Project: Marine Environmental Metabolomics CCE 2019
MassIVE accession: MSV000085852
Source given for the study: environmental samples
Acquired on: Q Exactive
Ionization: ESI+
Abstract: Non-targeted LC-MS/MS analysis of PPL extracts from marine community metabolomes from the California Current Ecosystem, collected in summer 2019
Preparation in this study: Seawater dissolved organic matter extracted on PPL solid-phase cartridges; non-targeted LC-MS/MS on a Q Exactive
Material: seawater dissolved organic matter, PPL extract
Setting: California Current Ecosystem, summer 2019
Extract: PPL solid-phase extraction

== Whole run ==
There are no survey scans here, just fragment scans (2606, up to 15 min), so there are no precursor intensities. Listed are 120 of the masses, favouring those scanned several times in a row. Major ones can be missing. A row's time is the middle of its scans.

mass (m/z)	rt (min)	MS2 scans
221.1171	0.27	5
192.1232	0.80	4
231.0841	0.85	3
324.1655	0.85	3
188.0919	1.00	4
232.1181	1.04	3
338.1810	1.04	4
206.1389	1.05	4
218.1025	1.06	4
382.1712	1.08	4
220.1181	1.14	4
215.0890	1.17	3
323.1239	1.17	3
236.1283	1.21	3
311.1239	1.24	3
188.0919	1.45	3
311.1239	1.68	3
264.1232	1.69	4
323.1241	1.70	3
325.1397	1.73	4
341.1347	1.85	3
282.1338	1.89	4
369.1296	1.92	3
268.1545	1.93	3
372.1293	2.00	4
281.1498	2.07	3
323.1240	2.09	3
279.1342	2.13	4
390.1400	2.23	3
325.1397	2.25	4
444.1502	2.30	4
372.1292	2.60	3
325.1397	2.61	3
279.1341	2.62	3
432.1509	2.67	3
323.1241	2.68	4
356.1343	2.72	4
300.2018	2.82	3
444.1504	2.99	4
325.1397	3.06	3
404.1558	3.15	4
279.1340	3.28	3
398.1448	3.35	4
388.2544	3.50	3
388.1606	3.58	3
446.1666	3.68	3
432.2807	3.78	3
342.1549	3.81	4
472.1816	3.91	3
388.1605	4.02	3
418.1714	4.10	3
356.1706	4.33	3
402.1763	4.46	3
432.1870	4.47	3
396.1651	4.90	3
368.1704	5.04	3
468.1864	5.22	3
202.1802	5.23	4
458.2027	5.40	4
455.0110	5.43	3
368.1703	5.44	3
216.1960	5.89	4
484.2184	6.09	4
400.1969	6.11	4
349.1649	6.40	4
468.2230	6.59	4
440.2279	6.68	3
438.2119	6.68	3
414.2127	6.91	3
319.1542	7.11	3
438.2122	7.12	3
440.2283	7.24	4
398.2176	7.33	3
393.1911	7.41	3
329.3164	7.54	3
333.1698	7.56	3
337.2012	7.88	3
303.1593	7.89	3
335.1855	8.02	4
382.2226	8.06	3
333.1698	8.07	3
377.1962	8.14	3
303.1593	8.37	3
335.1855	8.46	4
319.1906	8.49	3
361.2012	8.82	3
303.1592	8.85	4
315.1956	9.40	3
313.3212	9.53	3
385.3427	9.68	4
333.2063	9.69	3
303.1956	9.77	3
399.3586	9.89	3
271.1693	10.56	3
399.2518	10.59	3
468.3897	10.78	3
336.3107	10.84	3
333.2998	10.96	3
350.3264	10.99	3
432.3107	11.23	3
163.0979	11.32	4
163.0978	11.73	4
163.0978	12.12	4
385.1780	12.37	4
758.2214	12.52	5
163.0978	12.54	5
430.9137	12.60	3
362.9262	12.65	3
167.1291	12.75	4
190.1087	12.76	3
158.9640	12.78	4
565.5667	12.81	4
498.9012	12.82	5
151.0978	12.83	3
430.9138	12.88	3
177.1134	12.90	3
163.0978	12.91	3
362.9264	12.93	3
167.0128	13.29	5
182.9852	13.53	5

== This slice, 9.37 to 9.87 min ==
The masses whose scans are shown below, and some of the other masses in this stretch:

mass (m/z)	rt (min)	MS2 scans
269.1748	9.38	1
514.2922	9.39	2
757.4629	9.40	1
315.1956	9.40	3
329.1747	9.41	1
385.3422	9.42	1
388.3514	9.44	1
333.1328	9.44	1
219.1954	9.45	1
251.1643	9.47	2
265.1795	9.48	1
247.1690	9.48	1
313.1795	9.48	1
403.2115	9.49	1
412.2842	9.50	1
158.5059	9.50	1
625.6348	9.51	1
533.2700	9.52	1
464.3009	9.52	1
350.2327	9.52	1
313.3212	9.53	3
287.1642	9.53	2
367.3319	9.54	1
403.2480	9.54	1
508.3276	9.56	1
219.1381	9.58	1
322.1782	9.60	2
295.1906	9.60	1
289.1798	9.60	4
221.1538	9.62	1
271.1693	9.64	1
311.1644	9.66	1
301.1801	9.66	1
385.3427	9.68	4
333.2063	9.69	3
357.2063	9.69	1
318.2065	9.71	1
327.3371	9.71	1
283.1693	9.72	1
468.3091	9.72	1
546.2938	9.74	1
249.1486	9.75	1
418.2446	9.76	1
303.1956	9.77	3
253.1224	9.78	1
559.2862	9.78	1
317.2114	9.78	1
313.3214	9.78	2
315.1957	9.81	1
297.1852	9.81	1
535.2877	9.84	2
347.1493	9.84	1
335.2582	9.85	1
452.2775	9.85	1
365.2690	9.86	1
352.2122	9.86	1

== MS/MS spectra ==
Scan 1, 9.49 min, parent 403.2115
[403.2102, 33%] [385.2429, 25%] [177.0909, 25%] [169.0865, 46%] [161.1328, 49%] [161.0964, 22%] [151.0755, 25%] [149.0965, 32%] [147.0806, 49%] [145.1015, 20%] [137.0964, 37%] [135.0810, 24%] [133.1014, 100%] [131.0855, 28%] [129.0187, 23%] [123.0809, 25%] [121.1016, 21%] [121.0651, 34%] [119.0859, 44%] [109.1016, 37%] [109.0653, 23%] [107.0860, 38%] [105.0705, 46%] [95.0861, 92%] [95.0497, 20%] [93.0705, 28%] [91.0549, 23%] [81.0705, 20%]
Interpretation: C23H31O6+; most likely C23H30O6 as [M+H]+. No structure assigned.
Peak formulas, by exact mass:
  81.0705 C6H9+
  91.0549 C7H7+
  93.0705 C7H9+
  95.0497 C6H7O+
  95.0861 C7H11+
  105.0705 C8H9+
  107.0860 C8H11+
  109.0653 C7H9O+
  109.1016 C8H13+
  119.0859 C9H11+
  121.0651 C8H9O+
  121.1016 C9H13+
  123.0809 C8H11O+
  129.0187 C5H5O4+
  131.0855 C10H11+
  135.0810 C9H11O+
  137.0964 C9H13O+
  147.0806 C10H11O+
  149.0965 C10H13O+
  151.0755 C9H11O2+
  161.0964 C11H13O+
  161.1328 C12H17+
  169.0865 C9H13O3+
  177.0909 C11H13O2+
  403.2102 precursor

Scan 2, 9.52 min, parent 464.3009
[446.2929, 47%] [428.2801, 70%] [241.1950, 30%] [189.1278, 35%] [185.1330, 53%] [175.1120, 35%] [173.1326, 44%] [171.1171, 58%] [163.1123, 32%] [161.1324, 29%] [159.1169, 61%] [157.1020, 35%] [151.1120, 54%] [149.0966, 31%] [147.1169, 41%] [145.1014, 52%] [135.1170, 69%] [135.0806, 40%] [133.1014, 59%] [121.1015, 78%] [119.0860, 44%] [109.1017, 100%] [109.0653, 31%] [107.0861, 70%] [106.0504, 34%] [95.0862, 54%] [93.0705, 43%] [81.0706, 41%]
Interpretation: Ion formula C26H42NO6+; adduct and structure open.
Peak formulas, by exact mass:
  81.0706 C6H9+
  93.0705 C7H9+
  95.0862 C7H11+
  106.0504 C3H8NO3+
  107.0861 C8H11+
  109.0653 C7H9O+
  109.1017 C8H13+
  119.0860 C9H11+
  121.1015 C9H13+
  135.0806 C9H11O+
  135.1170 C10H15+
  147.1169 C11H15+
  149.0966 C10H13O+
  151.1120 C10H15O+
  159.1169 C12H15+
  161.1324 C12H17+
  163.1123 C11H15O+
  171.1171 C13H15+
  173.1326 C13H17+
  175.1120 C12H15O+
  185.1330 C14H17+
  189.1278 C13H17O+
  241.1950 C18H25+
  428.2801 C26H38NO4+
  446.2929 C26H40NO5+

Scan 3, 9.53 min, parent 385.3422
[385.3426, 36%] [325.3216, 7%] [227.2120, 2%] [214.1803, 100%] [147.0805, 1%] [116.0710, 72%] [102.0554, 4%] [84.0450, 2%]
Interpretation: C22H45N2O3+; most likely C22H44N2O3 as [M+H]+. No structure assigned. Class: Organonitrogen compounds.
Peak formulas, by exact mass:
  116.0710 C5H10NO2+
  214.1803 C12H24NO2+
  325.3216 C20H41N2O+
  385.3426 precursor

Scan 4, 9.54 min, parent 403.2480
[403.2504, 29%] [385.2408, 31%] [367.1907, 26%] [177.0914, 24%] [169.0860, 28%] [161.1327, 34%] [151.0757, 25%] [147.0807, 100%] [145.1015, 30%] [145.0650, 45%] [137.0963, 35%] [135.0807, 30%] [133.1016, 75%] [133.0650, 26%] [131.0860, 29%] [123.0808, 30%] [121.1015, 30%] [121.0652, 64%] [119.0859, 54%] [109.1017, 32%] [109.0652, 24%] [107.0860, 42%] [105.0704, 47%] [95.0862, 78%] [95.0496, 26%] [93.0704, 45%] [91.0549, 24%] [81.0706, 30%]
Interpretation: Ion formula C24H35O5+; adduct and structure open.
Peak formulas, by exact mass:
  81.0706 C6H9+
  91.0549 C7H7+
  93.0704 C7H9+
  95.0496 C6H7O+
  95.0862 C7H11+
  105.0704 C8H9+
  107.0860 C8H11+
  109.0652 C7H9O+
  109.1017 C8H13+
  119.0859 C9H11+
  121.0652 C8H9O+
  121.1015 C9H13+
  123.0808 C8H11O+
  131.0860 C10H11+
  133.0650 C9H9O+
  135.0807 C9H11O+
  137.0963 C9H13O+
  145.0650 C10H9O+
  147.0807 C10H11O+
  151.0757 C9H11O2+
  161.1327 C12H17+
  169.0860 C9H13O3+
  177.0914 C11H13O2+
  403.2504 precursor

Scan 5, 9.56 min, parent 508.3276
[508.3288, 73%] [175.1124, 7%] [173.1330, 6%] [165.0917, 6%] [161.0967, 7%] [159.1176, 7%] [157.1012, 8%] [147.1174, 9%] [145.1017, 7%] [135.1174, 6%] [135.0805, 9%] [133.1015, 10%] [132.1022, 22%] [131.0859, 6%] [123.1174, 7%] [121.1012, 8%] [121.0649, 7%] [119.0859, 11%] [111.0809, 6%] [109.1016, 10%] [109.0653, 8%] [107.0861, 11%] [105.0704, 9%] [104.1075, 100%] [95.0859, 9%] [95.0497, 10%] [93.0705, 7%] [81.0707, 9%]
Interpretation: Ion formula C28H46NO7+; adduct and structure open.
Peak formulas, by exact mass:
  81.0707 C6H9+
  93.0705 C7H9+
  95.0497 C6H7O+
  95.0859 C7H11+
  104.1075 C5H14NO+
  105.0704 C8H9+
  107.0861 C8H11+
  109.0653 C7H9O+
  109.1016 C8H13+
  111.0809 C7H11O+
  119.0859 C9H11+
  121.0649 C8H9O+
  121.1012 C9H13+
  123.1174 C9H15+
  131.0859 C10H11+
  132.1022 C6H14NO2+
  135.0805 C9H11O+
  135.1174 C10H15+
  147.1174 C11H15+
  159.1176 C12H15+
  161.0967 C11H13O+
  165.0917 C10H13O2+
  173.1330 C13H17+
  175.1124 C12H15O+
  508.3288 precursor

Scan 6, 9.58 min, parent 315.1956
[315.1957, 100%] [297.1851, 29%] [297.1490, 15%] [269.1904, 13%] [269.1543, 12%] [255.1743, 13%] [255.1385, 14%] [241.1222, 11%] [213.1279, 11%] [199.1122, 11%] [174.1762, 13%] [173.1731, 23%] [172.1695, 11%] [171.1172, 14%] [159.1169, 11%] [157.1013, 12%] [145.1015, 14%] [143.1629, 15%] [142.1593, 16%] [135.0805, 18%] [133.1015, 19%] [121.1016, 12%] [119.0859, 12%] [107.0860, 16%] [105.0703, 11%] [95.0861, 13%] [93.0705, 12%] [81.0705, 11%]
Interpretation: Ion formula C20H27O3+; adduct and structure open.
Peak formulas, by exact mass:
  81.0705 C6H9+
  93.0705 C7H9+
  95.0861 C7H11+
  105.0703 C8H9+
  107.0860 C8H11+
  119.0859 C9H11+
  121.1016 C9H13+
  135.0805 C9H11O+
  159.1169 C12H15+
  171.1172 C13H15+
  199.1122 C14H15O+
  213.1279 C15H17O+
  241.1222 C16H17O2+
  255.1385 C17H19O2+
  255.1743 C18H23O+
  269.1543 C18H21O2+
  269.1904 C19H25O+
  297.1851 C20H25O2+
  315.1957 precursor
Ranked candidates for C20H26O3 [M+H]+:
  4-Oxoretinoic acid, CC(C=CC1=C(C)C(=O)CCC1(C)C)=CC=CC(C)=CC(=O)O, p=0.12
  none of these, p=0.88

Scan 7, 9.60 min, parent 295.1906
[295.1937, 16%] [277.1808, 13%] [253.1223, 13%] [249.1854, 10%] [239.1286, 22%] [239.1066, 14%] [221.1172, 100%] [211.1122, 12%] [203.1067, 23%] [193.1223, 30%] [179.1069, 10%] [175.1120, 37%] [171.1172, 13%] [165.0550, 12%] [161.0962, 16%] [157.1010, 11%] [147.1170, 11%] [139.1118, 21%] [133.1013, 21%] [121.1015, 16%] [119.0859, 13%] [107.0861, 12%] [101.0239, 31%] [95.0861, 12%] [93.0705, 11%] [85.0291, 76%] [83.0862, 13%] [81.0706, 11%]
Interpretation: C17H27O4+; most likely C17H26O4 as [M+H]+. No structure assigned.
Peak formulas, by exact mass:
  81.0706 C6H9+
  83.0862 C6H11+
  85.0291 C4H5O2+
  93.0705 C7H9+
  95.0861 C7H11+
  101.0239 C4H5O3+
  107.0861 C8H11+
  119.0859 C9H11+
  121.1015 C9H13+
  139.1118 C9H15O+
  147.1170 C11H15+
  161.0962 C11H13O+
  165.0550 C9H9O3+
  175.1120 C12H15O+
  179.1069 C11H15O2+
  193.1223 C12H17O2+
  211.1122 C15H15O+
  221.1172 C13H17O3+
  239.1286 C13H19O4+
  249.1854 C16H25O2+
  277.1808 C17H25O3+
  295.1937 precursor

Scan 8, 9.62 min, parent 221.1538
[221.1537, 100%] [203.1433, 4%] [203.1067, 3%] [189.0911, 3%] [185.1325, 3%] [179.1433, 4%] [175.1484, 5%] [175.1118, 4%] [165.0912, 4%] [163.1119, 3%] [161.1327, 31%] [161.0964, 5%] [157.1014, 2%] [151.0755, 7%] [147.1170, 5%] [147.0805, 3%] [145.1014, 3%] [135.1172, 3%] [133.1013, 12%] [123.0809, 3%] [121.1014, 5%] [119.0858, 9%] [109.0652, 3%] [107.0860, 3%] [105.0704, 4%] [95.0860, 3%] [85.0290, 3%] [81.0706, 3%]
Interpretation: Ion formula C14H21O2+; adduct and structure open.
Peak formulas, by exact mass:
  81.0706 C6H9+
  85.0290 C4H5O2+
  95.0860 C7H11+
  105.0704 C8H9+
  107.0860 C8H11+
  109.0652 C7H9O+
  119.0858 C9H11+
  121.1014 C9H13+
  123.0809 C8H11O+
  135.1172 C10H15+
  147.0805 C10H11O+
  147.1170 C11H15+
  151.0755 C9H11O2+
  161.0964 C11H13O+
  161.1327 C12H17+
  163.1119 C11H15O+
  165.0912 C10H13O2+
  175.1118 C12H15O+
  175.1484 C13H19+
  179.1433 C12H19O+
  185.1325 C14H17+
  203.1433 C14H19O+
  221.1537 precursor

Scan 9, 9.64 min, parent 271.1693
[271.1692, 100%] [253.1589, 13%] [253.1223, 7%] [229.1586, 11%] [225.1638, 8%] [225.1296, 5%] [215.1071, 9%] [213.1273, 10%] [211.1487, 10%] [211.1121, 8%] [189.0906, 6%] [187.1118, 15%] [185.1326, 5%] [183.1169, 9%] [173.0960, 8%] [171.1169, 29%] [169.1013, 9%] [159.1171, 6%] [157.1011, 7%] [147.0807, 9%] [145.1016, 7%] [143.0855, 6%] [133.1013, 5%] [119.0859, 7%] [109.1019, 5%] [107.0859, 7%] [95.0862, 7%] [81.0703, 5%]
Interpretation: Ion formula C18H23O2+; adduct and structure open.
Peak formulas, by exact mass:
  81.0703 C6H9+
  95.0862 C7H11+
  107.0859 C8H11+
  109.1019 C8H13+
  119.0859 C9H11+
  143.0855 C11H11+
  147.0807 C10H11O+
  159.1171 C12H15+
  169.1013 C13H13+
  171.1169 C13H15+
  183.1169 C14H15+
  185.1326 C14H17+
  187.1118 C13H15O+
  211.1121 C15H15O+
  211.1487 C16H19+
  213.1273 C15H17O+
  215.1071 C14H15O2+
  225.1638 C17H21+
  229.1586 C16H21O+
  253.1589 C18H21O+
  271.1692 precursor

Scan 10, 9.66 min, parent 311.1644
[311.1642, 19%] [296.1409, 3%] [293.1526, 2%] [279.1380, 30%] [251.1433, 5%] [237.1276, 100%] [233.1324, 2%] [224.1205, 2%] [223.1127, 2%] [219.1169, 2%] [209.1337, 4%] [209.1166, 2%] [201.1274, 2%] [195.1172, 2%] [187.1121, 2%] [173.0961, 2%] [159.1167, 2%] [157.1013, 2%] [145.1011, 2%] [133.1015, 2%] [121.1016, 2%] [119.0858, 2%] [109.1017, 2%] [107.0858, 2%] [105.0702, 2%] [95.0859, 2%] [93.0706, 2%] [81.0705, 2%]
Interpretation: Ion formula C20H23O3+; adduct and structure open.
Peak formulas, by exact mass:
  237.1276 C17H17O+
  251.1433 C18H19O+
  279.1380 C19H19O2+
  311.1642 precursor

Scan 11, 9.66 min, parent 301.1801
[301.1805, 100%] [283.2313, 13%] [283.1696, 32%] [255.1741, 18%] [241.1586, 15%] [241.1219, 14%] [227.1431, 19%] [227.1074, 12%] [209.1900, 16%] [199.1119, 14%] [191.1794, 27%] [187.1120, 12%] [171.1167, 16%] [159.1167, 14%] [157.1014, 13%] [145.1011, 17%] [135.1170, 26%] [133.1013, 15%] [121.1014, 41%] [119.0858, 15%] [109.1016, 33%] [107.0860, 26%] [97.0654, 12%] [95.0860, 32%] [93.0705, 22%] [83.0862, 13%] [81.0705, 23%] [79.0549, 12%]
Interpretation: Ion formula C19H25O3+; adduct and structure open.
Peak formulas, by exact mass:
  79.0549 C6H7+
  81.0705 C6H9+
  83.0862 C6H11+
  93.0705 C7H9+
  95.0860 C7H11+
  97.0654 C6H9O+
  107.0860 C8H11+
  109.1016 C8H13+
  119.0858 C9H11+
  121.1014 C9H13+
  135.1170 C10H15+
  159.1167 C12H15+
  171.1167 C13H15+
  187.1120 C13H15O+
  199.1119 C14H15O+
  227.1074 C15H15O2+
  227.1431 C16H19O+
  241.1586 C17H21O+
  283.1696 C19H23O2+
  301.1805 precursor

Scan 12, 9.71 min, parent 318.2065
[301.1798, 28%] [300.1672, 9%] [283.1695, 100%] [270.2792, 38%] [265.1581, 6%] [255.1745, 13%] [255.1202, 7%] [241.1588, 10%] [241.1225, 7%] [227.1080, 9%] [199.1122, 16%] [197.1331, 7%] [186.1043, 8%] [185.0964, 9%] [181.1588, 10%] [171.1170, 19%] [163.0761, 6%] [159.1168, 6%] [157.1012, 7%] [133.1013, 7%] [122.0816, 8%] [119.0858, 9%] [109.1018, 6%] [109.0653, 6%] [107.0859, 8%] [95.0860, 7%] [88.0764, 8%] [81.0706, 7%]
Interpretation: C19H28NO3+; most likely C19H24O3 as [M+NH4]+. No structure assigned.
Peak formulas, by exact mass:
  81.0706 C6H9+
  95.0860 C7H11+
  107.0859 C8H11+
  109.0653 C7H9O+
  109.1018 C8H13+
  119.0858 C9H11+
  159.1168 C12H15+
  163.0761 C10H11O2+
  171.1170 C13H15+
  181.1588 C12H21O+
  185.0964 C13H13O+
  197.1331 C15H17+
  199.1122 C14H15O+
  241.1225 C16H17O2+
  241.1588 C17H21O+
  255.1745 C18H23O+
  283.1695 C19H23O2+
  301.1798 C19H25O3+

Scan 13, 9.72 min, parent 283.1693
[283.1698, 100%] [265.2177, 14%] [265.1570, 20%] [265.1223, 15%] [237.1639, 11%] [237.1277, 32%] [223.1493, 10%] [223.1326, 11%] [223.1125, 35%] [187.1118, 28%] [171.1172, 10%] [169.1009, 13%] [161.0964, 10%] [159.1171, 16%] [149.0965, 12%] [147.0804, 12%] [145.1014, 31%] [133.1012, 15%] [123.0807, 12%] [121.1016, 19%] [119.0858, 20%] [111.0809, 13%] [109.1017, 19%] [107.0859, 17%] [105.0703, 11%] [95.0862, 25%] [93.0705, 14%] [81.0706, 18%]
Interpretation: Appears at about the same time as scan 12, and the two masses fit one molecule, C19H24O3, as [M+NH4]+ there and [M+H-H2O]+ here. The ion is then C19H23O2+.
Peak formulas, by exact mass:
  81.0706 C6H9+
  93.0705 C7H9+
  95.0862 C7H11+
  105.0703 C8H9+
  107.0859 C8H11+
  109.1017 C8H13+
  111.0809 C7H11O+
  119.0858 C9H11+
  121.1016 C9H13+
  123.0807 C8H11O+
  147.0804 C10H11O+
  149.0965 C10H13O+
  159.1171 C12H15+
  161.0964 C11H13O+
  169.1009 C13H13+
  171.1172 C13H15+
  187.1118 C13H15O+
  223.1125 C16H15O+
  223.1493 C17H19+
  237.1277 C17H17O+
  237.1639 C18H21+
  283.1698 precursor

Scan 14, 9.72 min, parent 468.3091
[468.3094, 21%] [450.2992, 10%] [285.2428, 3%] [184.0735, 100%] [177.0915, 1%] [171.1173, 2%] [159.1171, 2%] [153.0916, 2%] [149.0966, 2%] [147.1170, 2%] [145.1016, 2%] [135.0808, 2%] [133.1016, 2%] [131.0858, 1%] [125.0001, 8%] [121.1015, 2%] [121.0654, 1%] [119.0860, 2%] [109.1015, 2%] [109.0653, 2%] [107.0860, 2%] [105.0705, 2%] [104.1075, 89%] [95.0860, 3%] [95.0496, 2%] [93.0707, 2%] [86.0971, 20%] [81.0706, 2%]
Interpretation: [M+H]+ of LPC 14:0, C22H46NO7P (rule-based lipid annotation).
Peak formulas, by exact mass:
  86.0971 C5H12N+
  104.1075 C5H14NO+
  125.0001 C2H6O4P+
  184.0735 C5H15NO4P+
  450.2992 C22H45NO6P+
  468.3094 precursor

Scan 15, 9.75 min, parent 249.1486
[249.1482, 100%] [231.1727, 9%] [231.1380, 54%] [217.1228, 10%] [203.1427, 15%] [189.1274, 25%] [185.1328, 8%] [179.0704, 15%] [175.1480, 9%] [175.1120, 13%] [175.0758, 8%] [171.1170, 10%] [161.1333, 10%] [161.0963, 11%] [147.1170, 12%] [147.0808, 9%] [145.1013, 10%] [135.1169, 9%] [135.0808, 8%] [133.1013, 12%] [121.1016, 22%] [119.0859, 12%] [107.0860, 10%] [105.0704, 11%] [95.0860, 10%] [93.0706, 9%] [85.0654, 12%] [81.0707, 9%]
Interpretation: Ion formula C15H21O3+; adduct and structure open.
Peak formulas, by exact mass:
  81.0707 C6H9+
  85.0654 C5H9O+
  93.0706 C7H9+
  95.0860 C7H11+
  105.0704 C8H9+
  107.0860 C8H11+
  119.0859 C9H11+
  121.1016 C9H13+
  135.0808 C9H11O+
  135.1169 C10H15+
  147.0808 C10H11O+
  147.1170 C11H15+
  161.0963 C11H13O+
  161.1333 C12H17+
  171.1170 C13H15+
  175.0758 C11H11O2+
  175.1120 C12H15O+
  175.1480 C13H19+
  179.0704 C10H11O3+
  185.1328 C14H17+
  189.1274 C13H17O+
  203.1427 C14H19O+
  217.1228 C14H17O2+
  231.1380 C15H19O2+
  249.1482 precursor

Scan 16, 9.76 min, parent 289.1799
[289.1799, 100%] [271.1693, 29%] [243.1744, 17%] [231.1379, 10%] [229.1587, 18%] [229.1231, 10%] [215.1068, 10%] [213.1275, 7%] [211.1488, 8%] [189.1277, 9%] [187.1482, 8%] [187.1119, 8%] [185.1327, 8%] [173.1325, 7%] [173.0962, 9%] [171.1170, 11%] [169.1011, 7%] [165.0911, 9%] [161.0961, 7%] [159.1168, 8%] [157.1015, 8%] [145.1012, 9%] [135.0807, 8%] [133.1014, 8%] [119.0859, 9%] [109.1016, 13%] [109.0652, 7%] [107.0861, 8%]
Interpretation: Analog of 3,8,12,16-tetramethyl-7,18-dioxatricyclo[13.3.0.06,8]octadeca-2,11,15-trien-17-one (CC1=CCCC2(C)OC2CCC(C)=CC2OC(=O)C(C)=C2CC1); mass difference -28.0313, -C2H4. (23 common, 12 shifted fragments) That gives C18H24O3 ([M+H]+). The scaffold is a hypothesis.
Peak formulas, by exact mass:
  107.0861 C8H11+
  109.1016 C8H13+
  119.0859 C9H11+
  135.0807 C9H11O+
  159.1168 C12H15+
  161.0961 C11H13O+
  165.0911 C10H13O2+
  169.1011 C13H13+
  171.1170 C13H15+
  173.1325 C13H17+
  185.1327 C14H17+
  189.1277 C13H17O+
  211.1488 C16H19+
  213.1275 C15H17O+
  229.1587 C16H21O+
  243.1744 C17H23O+
  271.1693 C18H23O2+
  289.1799 precursor

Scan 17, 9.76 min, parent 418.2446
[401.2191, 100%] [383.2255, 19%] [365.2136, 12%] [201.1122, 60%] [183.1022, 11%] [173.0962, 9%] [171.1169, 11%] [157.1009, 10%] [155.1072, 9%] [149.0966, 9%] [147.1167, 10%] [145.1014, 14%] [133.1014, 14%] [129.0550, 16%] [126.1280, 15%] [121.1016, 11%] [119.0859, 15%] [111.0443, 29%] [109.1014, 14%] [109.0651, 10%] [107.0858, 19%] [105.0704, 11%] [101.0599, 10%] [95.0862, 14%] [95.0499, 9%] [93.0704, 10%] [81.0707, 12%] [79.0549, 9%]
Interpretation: Ion formula C20H36NO8+; adduct and structure open.
Peak formulas, by exact mass:
  79.0549 C6H7+
  81.0707 C6H9+
  93.0704 C7H9+
  95.0499 C6H7O+
  95.0862 C7H11+
  101.0599 C5H9O2+
  105.0704 C8H9+
  107.0858 C8H11+
  109.0651 C7H9O+
  109.1014 C8H13+
  111.0443 C6H7O2+
  119.0859 C9H11+
  121.1016 C9H13+
  129.0550 C6H9O3+
  147.1167 C11H15+
  149.0966 C10H13O+
  155.1072 C9H15O2+
  171.1169 C13H15+
  183.1022 C10H15O3+
  201.1122 C10H17O4+
  401.2191 C20H33O8+

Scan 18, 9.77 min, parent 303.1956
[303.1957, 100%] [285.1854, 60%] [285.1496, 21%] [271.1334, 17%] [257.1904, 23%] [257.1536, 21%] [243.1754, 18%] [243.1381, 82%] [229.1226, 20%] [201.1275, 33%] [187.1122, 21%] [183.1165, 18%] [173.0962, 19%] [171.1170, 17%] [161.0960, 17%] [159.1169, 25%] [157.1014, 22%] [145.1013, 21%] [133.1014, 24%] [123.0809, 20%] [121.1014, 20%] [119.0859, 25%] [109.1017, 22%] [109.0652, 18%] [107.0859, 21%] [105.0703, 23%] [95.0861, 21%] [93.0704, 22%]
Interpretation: Ion formula C19H27O3+; adduct and structure open.
Peak formulas, by exact mass:
  93.0704 C7H9+
  95.0861 C7H11+
  105.0703 C8H9+
  107.0859 C8H11+
  109.0652 C7H9O+
  109.1017 C8H13+
  119.0859 C9H11+
  121.1014 C9H13+
  123.0809 C8H11O+
  159.1169 C12H15+
  161.0960 C11H13O+
  171.1170 C13H15+
  183.1165 C14H15+
  187.1122 C13H15O+
  201.1275 C14H17O+
  229.1226 C15H17O2+
  243.1381 C16H19O2+
  243.1754 C17H23O+
  257.1536 C17H21O2+
  257.1904 C18H25O+
  285.1854 C19H25O2+
  303.1957 precursor

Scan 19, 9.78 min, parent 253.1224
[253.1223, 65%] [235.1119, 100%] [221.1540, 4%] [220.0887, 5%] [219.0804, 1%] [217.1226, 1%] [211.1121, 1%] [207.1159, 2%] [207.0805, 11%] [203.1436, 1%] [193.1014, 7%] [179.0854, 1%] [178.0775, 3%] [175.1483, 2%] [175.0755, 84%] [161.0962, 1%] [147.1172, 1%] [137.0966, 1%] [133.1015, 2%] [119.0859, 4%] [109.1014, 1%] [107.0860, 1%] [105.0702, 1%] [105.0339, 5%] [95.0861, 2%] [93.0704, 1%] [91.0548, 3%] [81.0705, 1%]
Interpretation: C17H17O2+; most likely C17H16O2 as [M+H]+. No structure assigned.
Peak formulas, by exact mass:
  105.0339 C7H5O+
  175.0755 C11H11O2+
  193.1014 C15H13+
  207.0805 C15H11O+
  235.1119 C17H15O+
  253.1223 precursor

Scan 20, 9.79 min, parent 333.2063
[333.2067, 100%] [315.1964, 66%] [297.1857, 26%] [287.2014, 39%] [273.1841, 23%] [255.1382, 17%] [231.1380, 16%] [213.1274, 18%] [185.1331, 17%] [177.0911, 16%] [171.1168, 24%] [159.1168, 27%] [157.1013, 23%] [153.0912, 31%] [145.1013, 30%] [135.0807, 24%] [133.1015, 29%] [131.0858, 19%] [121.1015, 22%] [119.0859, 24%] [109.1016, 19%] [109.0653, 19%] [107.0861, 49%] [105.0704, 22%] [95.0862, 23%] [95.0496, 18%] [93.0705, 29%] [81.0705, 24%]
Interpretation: C20H29O4+; most likely C20H28O4 as [M+H]+. No structure assigned.
Peak formulas, by exact mass:
  81.0705 C6H9+
  93.0705 C7H9+
  95.0496 C6H7O+
  95.0862 C7H11+
  105.0704 C8H9+
  107.0861 C8H11+
  109.0653 C7H9O+
  109.1016 C8H13+
  119.0859 C9H11+
  121.1015 C9H13+
  131.0858 C10H11+
  135.0807 C9H11O+
  153.0912 C9H13O2+
  159.1168 C12H15+
  171.1168 C13H15+
  177.0911 C11H13O2+
  185.1331 C14H17+
  213.1274 C15H17O+
  231.1380 C15H19O2+
  255.1382 C17H19O2+
  287.2014 C19H27O2+
  297.1857 C20H25O2+
  315.1964 C20H27O3+
  333.2067 precursor

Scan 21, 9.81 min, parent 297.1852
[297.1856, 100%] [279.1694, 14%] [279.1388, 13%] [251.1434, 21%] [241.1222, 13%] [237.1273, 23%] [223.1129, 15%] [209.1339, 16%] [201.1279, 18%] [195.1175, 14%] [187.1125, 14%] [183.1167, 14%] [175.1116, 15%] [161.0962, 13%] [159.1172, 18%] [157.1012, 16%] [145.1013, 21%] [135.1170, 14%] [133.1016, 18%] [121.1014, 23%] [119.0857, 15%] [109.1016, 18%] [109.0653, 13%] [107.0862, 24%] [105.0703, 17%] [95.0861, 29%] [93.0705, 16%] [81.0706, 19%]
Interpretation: Ion formula C20H25O2+; adduct and structure open.
Peak formulas, by exact mass:
  81.0706 C6H9+
  93.0705 C7H9+
  95.0861 C7H11+
  105.0703 C8H9+
  107.0862 C8H11+
  109.0653 C7H9O+
  109.1016 C8H13+
  119.0857 C9H11+
  121.1014 C9H13+
  135.1170 C10H15+
  159.1172 C12H15+
  161.0962 C11H13O+
  175.1116 C12H15O+
  183.1167 C14H15+
  187.1125 C13H15O+
  195.1175 C15H15+
  201.1279 C14H17O+
  209.1339 C16H17+
  223.1129 C16H15O+
  237.1273 C17H17O+
  241.1222 C16H17O2+
  251.1434 C18H19O+
  297.1856 precursor

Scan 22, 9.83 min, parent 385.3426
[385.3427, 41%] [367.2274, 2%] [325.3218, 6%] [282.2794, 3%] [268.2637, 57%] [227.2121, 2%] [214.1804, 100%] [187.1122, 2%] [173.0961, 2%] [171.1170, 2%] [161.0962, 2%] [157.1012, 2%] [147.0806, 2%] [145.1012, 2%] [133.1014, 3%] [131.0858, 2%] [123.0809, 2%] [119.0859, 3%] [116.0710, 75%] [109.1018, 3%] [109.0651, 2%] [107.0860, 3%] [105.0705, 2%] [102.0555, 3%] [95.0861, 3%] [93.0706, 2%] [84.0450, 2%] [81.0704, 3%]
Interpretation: C22H45N2O3+; most likely C22H44N2O3 as [M+H]+. No structure assigned. Class: Organonitrogen compounds.
Peak formulas, by exact mass:
  116.0710 C5H10NO2+
  214.1804 C12H24NO2+
  268.2637 C17H34NO+
  325.3218 C20H41N2O+
  385.3427 precursor

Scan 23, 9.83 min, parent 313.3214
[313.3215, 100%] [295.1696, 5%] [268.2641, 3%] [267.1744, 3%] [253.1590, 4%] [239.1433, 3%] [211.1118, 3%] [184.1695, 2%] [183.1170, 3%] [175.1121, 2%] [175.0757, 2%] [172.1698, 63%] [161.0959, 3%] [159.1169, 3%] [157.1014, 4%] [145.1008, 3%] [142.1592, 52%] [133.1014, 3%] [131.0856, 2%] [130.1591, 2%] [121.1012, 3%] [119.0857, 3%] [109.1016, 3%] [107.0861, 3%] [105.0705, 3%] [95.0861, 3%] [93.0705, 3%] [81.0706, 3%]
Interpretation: C19H41N2O+; most likely C19H40N2O as [M+H]+. No structure assigned. Class: Carboxylic acids and derivatives.
Peak formulas, by exact mass:
  81.0706 C6H9+
  93.0705 C7H9+
  95.0861 C7H11+
  105.0705 C8H9+
  107.0861 C8H11+
  109.1016 C8H13+
  119.0857 C9H11+
  121.1012 C9H13+
  142.1592 C9H20N+
  172.1698 C10H22NO+
  313.3215 precursor

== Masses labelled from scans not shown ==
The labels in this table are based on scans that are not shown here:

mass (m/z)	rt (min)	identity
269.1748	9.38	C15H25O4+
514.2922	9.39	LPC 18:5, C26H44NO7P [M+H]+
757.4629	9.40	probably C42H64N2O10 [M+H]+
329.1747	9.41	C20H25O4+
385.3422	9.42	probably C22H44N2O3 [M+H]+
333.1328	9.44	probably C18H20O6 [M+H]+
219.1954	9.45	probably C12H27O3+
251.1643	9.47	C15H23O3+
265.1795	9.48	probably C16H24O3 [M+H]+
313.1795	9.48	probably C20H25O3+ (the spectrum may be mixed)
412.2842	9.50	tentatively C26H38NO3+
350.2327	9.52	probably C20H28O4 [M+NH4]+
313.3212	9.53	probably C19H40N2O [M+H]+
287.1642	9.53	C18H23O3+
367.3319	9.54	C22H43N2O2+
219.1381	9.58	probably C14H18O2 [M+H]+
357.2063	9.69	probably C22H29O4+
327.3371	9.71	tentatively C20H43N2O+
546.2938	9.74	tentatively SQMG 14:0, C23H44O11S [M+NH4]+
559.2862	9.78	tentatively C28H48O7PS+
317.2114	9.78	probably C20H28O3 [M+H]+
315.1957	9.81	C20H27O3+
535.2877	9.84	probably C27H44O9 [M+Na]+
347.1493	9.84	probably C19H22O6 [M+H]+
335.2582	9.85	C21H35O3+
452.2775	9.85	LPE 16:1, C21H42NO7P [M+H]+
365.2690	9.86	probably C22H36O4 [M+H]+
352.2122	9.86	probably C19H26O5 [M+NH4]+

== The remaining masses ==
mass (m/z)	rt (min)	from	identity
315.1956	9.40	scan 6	C20H27O3+
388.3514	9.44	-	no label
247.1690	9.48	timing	probably [M+H-H2O]+ of the molecule that gives 265.1795 (C16H24O3)
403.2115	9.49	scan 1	probably C23H30O6 [M+H]+
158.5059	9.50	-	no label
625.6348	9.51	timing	probably [2M+H]+ of the molecule that gives 313.3212 (C19H40N2O)
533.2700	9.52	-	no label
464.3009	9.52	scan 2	C26H42NO6+
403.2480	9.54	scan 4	C24H35O5+
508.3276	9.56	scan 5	C28H46NO7+
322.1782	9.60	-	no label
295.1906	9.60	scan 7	probably C17H26O4 [M+H]+
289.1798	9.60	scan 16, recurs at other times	probably C18H24O3 [M+H]+ (perhaps background, or a peak's tail)
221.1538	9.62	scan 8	C14H21O2+
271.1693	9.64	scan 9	C18H23O2+
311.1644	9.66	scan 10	C20H23O3+
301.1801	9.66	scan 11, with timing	probably [M+H]+ of the molecule that gives 318.2065 (C19H24O3)
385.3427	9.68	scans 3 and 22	probably C22H44N2O3 [M+H]+
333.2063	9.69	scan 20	probably C20H28O4 [M+H]+
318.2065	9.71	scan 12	probably C19H24O3 [M+NH4]+
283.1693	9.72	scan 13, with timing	probably [M+H-H2O]+ of the molecule that gives 318.2065 (C19H24O3)
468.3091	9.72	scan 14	LPC 14:0, C22H46NO7P [M+H]+
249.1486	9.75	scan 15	C15H21O3+
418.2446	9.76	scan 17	C20H36NO8+
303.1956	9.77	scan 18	C19H27O3+
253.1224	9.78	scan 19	probably C17H16O2 [M+H]+
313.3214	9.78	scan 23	probably C19H40N2O [M+H]+
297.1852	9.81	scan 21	C20H25O2+

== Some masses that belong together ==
- At 9.48 min, 2 masses probably come from one molecule, C16H24O3: 265.1795 [M+H]+ and 247.1690 [M+H-H2O]+.
- At 9.53 min, 2 masses probably come from one molecule, C19H40N2O: 313.3212 [M+H]+ and 625.6348 [2M+H]+.
- At 9.71 min, 3 masses probably come from one molecule, C19H24O3: 318.2065 [M+NH4]+, 301.1801 [M+H]+ and 283.1693 [M+H-H2O]+.